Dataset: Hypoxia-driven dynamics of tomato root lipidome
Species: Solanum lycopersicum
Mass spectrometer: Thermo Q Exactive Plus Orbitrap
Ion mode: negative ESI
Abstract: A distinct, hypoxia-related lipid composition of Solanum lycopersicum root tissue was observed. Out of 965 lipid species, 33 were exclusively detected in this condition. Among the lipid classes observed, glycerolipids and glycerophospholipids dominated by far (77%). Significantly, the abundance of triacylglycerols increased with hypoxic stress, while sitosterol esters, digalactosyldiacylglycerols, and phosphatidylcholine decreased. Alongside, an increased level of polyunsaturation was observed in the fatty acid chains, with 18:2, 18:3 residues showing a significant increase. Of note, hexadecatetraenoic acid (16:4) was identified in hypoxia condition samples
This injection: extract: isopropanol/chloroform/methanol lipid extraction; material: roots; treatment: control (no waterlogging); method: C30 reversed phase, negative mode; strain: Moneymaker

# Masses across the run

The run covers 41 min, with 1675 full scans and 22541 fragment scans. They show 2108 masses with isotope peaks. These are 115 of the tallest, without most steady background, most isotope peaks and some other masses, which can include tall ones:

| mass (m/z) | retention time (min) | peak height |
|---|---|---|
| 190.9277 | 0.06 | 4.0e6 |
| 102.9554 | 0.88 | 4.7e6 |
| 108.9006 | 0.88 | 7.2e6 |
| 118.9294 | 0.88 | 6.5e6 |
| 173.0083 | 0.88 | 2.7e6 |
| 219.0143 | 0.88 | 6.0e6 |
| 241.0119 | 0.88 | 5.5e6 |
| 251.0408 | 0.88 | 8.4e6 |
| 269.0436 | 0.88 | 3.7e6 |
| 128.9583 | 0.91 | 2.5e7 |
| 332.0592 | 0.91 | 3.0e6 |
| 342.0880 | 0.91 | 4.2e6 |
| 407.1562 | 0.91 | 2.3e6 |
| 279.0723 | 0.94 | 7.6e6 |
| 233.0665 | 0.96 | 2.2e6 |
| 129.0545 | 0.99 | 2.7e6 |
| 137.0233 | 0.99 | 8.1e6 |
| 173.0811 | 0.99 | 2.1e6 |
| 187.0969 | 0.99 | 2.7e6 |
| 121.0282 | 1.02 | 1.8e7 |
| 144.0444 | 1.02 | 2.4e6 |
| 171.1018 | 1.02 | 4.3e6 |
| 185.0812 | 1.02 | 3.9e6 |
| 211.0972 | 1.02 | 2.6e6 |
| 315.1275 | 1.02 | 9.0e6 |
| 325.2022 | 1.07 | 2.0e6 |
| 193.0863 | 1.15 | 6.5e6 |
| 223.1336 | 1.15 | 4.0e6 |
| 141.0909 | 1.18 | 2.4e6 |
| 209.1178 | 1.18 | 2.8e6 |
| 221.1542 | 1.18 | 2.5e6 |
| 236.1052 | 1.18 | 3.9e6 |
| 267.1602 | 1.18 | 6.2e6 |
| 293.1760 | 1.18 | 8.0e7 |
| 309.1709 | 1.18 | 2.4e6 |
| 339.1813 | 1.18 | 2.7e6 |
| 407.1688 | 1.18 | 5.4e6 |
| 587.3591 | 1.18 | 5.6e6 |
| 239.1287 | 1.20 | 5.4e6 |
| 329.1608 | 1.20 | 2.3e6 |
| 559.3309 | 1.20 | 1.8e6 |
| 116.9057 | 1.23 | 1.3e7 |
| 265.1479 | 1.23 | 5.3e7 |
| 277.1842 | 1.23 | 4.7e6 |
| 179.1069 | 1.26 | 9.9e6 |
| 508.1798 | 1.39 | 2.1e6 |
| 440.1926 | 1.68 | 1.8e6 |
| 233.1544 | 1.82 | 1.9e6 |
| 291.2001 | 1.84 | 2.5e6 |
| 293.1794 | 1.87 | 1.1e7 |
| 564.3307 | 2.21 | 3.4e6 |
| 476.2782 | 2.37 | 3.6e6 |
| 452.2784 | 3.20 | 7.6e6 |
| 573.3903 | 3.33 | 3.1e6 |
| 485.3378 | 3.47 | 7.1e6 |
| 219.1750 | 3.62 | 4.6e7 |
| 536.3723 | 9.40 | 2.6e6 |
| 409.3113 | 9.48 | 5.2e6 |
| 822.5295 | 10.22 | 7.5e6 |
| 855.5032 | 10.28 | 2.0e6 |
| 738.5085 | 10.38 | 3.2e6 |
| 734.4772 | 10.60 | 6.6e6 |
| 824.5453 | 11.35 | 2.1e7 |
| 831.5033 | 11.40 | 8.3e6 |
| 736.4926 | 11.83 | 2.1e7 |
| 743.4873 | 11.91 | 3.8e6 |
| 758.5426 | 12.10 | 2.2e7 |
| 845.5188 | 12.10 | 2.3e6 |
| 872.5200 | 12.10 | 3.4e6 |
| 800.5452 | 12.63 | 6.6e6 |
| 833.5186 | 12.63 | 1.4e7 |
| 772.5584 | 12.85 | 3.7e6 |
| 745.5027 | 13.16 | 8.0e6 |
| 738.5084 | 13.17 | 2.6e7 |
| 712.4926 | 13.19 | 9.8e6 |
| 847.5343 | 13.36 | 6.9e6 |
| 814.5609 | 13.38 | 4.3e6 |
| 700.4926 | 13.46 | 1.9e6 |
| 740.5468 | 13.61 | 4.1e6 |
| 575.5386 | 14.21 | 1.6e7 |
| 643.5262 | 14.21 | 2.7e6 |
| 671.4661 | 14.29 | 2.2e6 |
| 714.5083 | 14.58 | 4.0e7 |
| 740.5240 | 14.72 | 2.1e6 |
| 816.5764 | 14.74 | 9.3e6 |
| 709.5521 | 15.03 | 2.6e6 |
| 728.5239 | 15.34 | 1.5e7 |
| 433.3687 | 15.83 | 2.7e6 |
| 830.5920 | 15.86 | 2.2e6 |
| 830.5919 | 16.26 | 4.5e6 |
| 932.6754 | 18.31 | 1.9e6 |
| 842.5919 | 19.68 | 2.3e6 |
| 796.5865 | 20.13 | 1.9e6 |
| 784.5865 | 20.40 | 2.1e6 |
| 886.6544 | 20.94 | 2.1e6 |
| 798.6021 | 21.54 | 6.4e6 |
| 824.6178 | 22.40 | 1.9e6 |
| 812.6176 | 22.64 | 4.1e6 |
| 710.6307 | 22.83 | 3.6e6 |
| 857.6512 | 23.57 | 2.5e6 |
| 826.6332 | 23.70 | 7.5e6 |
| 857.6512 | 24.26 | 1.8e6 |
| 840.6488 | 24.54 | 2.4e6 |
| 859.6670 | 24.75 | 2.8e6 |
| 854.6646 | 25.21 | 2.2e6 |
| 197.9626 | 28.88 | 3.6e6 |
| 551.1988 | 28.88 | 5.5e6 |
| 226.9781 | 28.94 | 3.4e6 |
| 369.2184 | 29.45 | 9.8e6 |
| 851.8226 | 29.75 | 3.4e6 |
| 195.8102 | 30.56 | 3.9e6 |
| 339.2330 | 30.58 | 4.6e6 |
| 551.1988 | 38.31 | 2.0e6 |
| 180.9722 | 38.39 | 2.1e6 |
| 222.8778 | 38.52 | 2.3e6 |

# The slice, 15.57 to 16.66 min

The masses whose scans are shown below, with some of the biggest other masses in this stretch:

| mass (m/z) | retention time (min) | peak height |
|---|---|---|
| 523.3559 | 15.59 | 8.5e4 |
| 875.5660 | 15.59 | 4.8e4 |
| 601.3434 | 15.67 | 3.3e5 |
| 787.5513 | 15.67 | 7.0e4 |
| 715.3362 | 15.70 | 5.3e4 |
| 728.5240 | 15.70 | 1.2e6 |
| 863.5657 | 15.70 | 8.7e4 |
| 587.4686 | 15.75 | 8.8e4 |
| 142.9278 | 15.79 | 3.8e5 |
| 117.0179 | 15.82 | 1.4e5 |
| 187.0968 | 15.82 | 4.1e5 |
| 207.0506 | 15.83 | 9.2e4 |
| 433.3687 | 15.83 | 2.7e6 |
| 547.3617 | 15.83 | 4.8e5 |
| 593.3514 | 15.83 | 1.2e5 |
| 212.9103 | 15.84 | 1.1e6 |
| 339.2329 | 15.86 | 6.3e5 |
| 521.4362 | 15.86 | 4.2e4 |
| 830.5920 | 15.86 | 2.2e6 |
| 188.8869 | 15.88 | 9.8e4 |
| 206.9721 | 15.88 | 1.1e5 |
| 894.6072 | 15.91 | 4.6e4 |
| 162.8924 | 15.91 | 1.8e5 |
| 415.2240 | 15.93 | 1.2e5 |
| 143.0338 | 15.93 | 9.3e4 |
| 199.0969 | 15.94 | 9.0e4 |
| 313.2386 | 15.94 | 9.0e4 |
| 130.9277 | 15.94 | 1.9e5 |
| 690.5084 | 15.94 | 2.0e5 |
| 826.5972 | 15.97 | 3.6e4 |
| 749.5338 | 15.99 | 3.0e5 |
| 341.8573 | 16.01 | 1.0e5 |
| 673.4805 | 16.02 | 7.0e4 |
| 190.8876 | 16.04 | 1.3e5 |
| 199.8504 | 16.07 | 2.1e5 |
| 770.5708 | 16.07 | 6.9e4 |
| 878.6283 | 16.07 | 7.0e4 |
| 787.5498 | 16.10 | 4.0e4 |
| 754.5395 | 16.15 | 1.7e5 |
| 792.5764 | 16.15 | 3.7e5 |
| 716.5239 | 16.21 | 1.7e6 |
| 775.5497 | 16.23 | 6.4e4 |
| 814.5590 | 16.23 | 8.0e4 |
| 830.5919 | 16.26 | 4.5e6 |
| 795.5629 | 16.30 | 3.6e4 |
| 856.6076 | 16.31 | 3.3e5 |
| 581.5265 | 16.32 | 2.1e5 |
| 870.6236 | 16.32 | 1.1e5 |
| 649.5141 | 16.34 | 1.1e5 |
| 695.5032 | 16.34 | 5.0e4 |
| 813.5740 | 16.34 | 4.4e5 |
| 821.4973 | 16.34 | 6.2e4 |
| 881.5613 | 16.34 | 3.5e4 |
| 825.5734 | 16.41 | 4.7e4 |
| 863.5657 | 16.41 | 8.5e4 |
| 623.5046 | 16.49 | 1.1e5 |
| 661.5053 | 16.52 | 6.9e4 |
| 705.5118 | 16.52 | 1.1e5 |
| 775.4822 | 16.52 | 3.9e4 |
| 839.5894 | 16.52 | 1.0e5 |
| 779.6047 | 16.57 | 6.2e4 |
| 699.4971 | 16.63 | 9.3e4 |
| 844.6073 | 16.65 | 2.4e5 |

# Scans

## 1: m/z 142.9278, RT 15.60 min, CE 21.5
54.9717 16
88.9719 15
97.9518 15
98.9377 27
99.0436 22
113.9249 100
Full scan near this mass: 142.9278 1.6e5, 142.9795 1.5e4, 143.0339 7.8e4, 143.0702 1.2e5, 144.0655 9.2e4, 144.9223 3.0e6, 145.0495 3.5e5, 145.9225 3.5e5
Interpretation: Likely inorganic or metal-containing ion. The spectrum may be mixed.

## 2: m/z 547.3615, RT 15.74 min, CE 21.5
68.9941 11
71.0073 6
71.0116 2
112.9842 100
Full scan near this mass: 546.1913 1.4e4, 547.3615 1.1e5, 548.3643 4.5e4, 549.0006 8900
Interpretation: Ion formula probably C30H50F3O5-. Another ion of the same compound would help confirm this.

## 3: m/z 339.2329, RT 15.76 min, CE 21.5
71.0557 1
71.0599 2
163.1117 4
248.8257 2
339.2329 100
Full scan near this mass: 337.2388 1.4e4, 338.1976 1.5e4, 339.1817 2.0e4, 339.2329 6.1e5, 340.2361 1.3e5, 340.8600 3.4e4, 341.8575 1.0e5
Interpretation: Ion formula probably C23H31O2-.

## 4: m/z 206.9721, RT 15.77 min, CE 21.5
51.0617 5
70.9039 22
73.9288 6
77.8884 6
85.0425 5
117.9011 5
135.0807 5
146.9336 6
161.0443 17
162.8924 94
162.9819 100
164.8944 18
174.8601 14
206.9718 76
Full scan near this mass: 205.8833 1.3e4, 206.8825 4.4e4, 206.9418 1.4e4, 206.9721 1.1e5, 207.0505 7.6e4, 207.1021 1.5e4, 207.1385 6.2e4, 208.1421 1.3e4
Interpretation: Likely inorganic or metal-containing ion. The spectrum may be mixed.

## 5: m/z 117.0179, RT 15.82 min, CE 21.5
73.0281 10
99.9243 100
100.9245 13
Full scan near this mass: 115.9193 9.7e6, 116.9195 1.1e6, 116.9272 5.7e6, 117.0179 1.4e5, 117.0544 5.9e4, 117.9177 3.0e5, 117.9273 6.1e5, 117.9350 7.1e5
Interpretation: Likely inorganic or metal-containing ion. The spectrum may be mixed.

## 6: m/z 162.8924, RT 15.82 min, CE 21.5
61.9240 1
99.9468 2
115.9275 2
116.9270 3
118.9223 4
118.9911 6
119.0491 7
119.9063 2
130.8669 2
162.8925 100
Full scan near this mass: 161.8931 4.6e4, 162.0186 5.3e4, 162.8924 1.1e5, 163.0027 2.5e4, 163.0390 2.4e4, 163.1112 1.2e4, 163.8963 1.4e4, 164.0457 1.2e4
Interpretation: Likely inorganic or metal-containing ion. A better scan would help confirm this.

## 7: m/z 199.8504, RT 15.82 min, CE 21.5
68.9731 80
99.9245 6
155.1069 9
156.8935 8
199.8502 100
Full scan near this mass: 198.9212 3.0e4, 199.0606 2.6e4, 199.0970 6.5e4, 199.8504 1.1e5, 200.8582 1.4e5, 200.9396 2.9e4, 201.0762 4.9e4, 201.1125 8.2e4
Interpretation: Likely inorganic or metal-containing ion.

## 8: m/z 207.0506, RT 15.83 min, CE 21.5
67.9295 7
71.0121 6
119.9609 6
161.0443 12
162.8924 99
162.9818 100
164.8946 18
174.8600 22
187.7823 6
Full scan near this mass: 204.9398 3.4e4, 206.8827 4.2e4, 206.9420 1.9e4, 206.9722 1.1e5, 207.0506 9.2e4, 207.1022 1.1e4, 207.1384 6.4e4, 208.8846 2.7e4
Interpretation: Likely inorganic or metal-containing ion. The spectrum may be mixed.

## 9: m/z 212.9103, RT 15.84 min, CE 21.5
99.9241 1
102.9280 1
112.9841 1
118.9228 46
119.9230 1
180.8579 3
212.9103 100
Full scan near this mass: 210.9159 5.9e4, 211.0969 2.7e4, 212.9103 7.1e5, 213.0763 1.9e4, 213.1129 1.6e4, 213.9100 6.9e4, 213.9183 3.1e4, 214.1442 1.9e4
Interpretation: Likely inorganic or metal-containing ion.

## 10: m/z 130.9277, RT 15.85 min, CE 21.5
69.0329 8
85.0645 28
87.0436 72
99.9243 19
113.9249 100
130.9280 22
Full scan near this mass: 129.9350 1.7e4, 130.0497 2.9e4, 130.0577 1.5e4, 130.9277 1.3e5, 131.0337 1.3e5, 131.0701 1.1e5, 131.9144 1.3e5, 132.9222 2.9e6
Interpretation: Likely inorganic or metal-containing ion. The spectrum may be mixed.

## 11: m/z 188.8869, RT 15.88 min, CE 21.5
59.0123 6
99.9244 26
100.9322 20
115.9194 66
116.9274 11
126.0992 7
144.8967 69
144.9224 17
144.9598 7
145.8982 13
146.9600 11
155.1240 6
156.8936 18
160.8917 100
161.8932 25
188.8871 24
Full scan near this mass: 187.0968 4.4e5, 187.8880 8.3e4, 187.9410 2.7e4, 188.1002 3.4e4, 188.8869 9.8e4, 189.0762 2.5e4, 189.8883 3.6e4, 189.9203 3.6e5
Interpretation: Likely inorganic or metal-containing ion.

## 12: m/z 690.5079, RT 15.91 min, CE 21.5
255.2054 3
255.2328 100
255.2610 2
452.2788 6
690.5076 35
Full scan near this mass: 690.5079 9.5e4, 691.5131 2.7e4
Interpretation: Assigned product ions: 452.2788 C21H43NO7P-, 255.2328 C16H31O2-. Likely the lipid PE 32:0 (C37H74NO8P, [M-H]-).

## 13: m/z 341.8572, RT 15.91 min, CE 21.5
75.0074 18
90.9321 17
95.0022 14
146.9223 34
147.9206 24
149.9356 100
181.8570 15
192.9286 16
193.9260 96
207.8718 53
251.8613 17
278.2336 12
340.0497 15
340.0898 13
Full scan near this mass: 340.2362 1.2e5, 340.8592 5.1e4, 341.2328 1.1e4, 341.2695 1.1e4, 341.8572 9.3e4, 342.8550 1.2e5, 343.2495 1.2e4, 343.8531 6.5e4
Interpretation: Likely inorganic or metal-containing ion.

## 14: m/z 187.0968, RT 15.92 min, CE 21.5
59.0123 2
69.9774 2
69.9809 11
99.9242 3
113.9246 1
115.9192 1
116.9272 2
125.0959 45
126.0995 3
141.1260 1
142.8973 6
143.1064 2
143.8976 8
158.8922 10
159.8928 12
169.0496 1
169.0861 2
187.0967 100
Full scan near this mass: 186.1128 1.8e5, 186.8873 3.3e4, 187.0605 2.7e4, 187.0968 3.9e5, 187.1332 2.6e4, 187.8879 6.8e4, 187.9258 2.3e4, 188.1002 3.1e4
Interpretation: Likely inorganic or metal-containing ion. A better scan would help confirm this.

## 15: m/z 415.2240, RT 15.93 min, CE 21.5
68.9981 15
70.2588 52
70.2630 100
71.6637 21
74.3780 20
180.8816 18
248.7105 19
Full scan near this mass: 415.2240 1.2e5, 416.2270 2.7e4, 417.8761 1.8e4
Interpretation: Ion formula probably C23H31N2O5-. Another ion of the same compound would help confirm this. Some main peaks are unassigned, so the spectrum may be mixed.

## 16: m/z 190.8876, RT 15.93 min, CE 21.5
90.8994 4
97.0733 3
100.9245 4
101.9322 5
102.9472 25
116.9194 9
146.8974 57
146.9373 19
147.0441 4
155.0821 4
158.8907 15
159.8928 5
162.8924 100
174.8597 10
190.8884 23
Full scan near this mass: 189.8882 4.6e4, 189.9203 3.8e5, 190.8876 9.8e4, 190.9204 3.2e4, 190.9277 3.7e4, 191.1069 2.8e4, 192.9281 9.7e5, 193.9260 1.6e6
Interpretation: Likely inorganic or metal-containing ion. The spectrum may be mixed.

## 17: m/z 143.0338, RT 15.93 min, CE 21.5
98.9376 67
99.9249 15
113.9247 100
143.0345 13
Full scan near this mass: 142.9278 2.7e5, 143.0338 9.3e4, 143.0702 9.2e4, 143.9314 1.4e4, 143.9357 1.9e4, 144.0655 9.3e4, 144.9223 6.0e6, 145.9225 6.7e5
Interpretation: Likely inorganic or metal-containing ion. The spectrum may be mixed.

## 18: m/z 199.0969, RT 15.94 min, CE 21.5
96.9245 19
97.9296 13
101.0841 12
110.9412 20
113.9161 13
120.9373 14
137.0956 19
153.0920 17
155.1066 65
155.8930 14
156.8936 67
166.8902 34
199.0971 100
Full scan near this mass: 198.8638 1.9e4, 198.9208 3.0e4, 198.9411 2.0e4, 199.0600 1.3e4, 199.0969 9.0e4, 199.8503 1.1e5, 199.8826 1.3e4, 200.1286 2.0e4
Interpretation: Mass differences fit CO2 to 155.1066. The spectrum may be mixed.

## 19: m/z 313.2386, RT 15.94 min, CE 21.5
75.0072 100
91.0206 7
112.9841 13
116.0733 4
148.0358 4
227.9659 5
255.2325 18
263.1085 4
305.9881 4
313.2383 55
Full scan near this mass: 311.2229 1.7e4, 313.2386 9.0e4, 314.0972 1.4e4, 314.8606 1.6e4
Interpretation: C18H33O4-; most likely C18H34O4 as [M-H]-. No structure assigned. Some main peaks are unassigned, so the spectrum may be mixed.

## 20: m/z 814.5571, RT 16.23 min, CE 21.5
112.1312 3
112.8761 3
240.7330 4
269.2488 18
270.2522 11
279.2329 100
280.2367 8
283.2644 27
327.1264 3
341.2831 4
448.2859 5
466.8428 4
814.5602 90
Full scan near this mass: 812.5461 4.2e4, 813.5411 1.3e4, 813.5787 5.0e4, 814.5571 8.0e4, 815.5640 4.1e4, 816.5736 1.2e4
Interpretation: Composition C42H82NNaO10P-; not identified further. Another ion of the same compound would help confirm this.

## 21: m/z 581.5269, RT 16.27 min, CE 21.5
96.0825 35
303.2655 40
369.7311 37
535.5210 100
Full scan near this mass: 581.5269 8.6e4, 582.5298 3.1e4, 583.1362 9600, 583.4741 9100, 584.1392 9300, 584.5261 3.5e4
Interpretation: Fragments: 535.5210 C34H67N2O2-, 303.2655 C16H35N2O3-, 96.0825 C6H10N-. Composition C35H69N2O4-; not identified further.

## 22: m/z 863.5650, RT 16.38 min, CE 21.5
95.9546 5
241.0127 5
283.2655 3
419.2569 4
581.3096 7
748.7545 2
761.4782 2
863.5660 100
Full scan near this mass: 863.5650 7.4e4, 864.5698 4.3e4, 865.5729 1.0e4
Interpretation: Assigned product ions: 581.3096 C27H50O11P-, 241.0127 C6H10O8P-. C45H84O13P-; most likely C45H85O13P as [M-H]-. No structure assigned. Likely class: Glycerophospholipids.

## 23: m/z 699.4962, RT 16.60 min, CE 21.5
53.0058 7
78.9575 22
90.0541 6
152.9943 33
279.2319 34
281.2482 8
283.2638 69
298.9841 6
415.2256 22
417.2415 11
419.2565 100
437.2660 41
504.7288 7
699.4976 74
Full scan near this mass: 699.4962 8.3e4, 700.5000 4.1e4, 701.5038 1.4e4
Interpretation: Fragments: 419.2565 C21H40O6P-, 283.2638 C18H35O2-. Composition C39H72O8P-; not identified further.

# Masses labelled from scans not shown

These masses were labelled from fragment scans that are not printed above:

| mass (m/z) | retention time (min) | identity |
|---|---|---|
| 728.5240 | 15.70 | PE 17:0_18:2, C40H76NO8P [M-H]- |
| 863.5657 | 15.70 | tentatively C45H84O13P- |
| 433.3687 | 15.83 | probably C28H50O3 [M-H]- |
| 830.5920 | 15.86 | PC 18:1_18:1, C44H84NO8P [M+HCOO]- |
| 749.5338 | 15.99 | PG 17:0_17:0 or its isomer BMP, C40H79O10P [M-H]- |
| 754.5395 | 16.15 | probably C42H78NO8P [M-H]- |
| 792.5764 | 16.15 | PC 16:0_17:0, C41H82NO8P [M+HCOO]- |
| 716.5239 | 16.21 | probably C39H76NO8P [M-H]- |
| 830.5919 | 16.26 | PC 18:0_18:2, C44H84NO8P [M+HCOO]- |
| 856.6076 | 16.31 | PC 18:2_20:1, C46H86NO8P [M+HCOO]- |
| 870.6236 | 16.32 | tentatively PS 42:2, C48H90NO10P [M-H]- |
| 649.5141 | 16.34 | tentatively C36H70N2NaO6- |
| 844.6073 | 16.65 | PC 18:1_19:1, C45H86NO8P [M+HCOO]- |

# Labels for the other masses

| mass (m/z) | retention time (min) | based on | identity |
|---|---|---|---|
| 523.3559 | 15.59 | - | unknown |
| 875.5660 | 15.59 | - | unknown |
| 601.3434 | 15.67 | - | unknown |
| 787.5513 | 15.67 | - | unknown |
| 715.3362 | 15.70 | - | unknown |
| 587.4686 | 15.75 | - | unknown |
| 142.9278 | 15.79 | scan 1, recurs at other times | probably an inorganic or metal-containing ion (perhaps background, or a peak's tail) |
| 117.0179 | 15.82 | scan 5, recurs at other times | probably an inorganic or metal-containing ion (perhaps background, or a peak's tail) |
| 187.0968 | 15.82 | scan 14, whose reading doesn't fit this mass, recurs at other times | unknown (perhaps background, or a peak's tail) |
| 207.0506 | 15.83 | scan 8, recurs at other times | probably an inorganic or metal-containing ion (perhaps background, or a peak's tail) |
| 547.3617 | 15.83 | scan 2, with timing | probably [M+CF3COO]- of the molecule that gives 433.3687 (C28H50O3) |
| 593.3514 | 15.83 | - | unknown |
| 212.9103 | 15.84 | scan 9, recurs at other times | probably an inorganic or metal-containing ion (perhaps background, or a peak's tail) |
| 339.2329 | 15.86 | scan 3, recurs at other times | tentatively C23H31O2- (perhaps background, or a peak's tail) |
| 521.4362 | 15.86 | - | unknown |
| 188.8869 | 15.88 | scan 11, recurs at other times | probably an inorganic or metal-containing ion (perhaps background, or a peak's tail) |
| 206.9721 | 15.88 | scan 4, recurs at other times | probably an inorganic or metal-containing ion (perhaps background, or a peak's tail) |
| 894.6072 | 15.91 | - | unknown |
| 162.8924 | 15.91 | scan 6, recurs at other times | probably an inorganic or metal-containing ion (perhaps background, or a peak's tail) |
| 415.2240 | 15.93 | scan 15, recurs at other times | tentatively C23H31N2O5- (the spectrum may be mixed) (perhaps background, or a peak's tail) |
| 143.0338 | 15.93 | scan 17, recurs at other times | probably an inorganic or metal-containing ion (perhaps background, or a peak's tail) |
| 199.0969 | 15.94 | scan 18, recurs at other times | unknown (perhaps background, or a peak's tail) |
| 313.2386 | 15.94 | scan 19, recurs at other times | probably C18H34O4 [M-H]- (the spectrum may be mixed) (perhaps background, or a peak's tail) |
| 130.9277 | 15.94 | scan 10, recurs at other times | probably an inorganic or metal-containing ion (perhaps background, or a peak's tail) |
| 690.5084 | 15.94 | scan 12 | likely PE 32:0, C37H74NO8P [M-H]- |
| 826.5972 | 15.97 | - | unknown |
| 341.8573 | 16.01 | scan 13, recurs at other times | probably an inorganic or metal-containing ion (perhaps background, or a peak's tail) |
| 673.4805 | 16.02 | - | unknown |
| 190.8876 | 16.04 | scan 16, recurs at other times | probably an inorganic or metal-containing ion (perhaps background, or a peak's tail) |
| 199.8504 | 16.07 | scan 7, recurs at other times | probably an inorganic or metal-containing ion (perhaps background, or a peak's tail) |
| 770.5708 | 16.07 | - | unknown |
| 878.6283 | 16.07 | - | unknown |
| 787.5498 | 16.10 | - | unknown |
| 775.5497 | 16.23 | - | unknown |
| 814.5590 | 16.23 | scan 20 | probably C42H82NNaO10P- |
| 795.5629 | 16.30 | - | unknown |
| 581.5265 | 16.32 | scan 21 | C35H69N2O4- |
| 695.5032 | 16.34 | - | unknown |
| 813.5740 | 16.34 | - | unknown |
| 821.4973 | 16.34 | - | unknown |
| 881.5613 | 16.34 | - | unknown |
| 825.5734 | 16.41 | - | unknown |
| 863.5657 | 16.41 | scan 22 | probably C45H85O13P [M-H]- |
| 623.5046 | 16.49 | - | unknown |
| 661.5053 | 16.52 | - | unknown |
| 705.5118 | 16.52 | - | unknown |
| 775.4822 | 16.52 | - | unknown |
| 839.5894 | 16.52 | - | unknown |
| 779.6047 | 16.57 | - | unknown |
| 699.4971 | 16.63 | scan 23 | C39H72O8P- |

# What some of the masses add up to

- At 15.83 min, 2 masses probably come from one molecule, C28H50O3: 433.3687 [M-H]- and 547.3617 [M+CF3COO]-.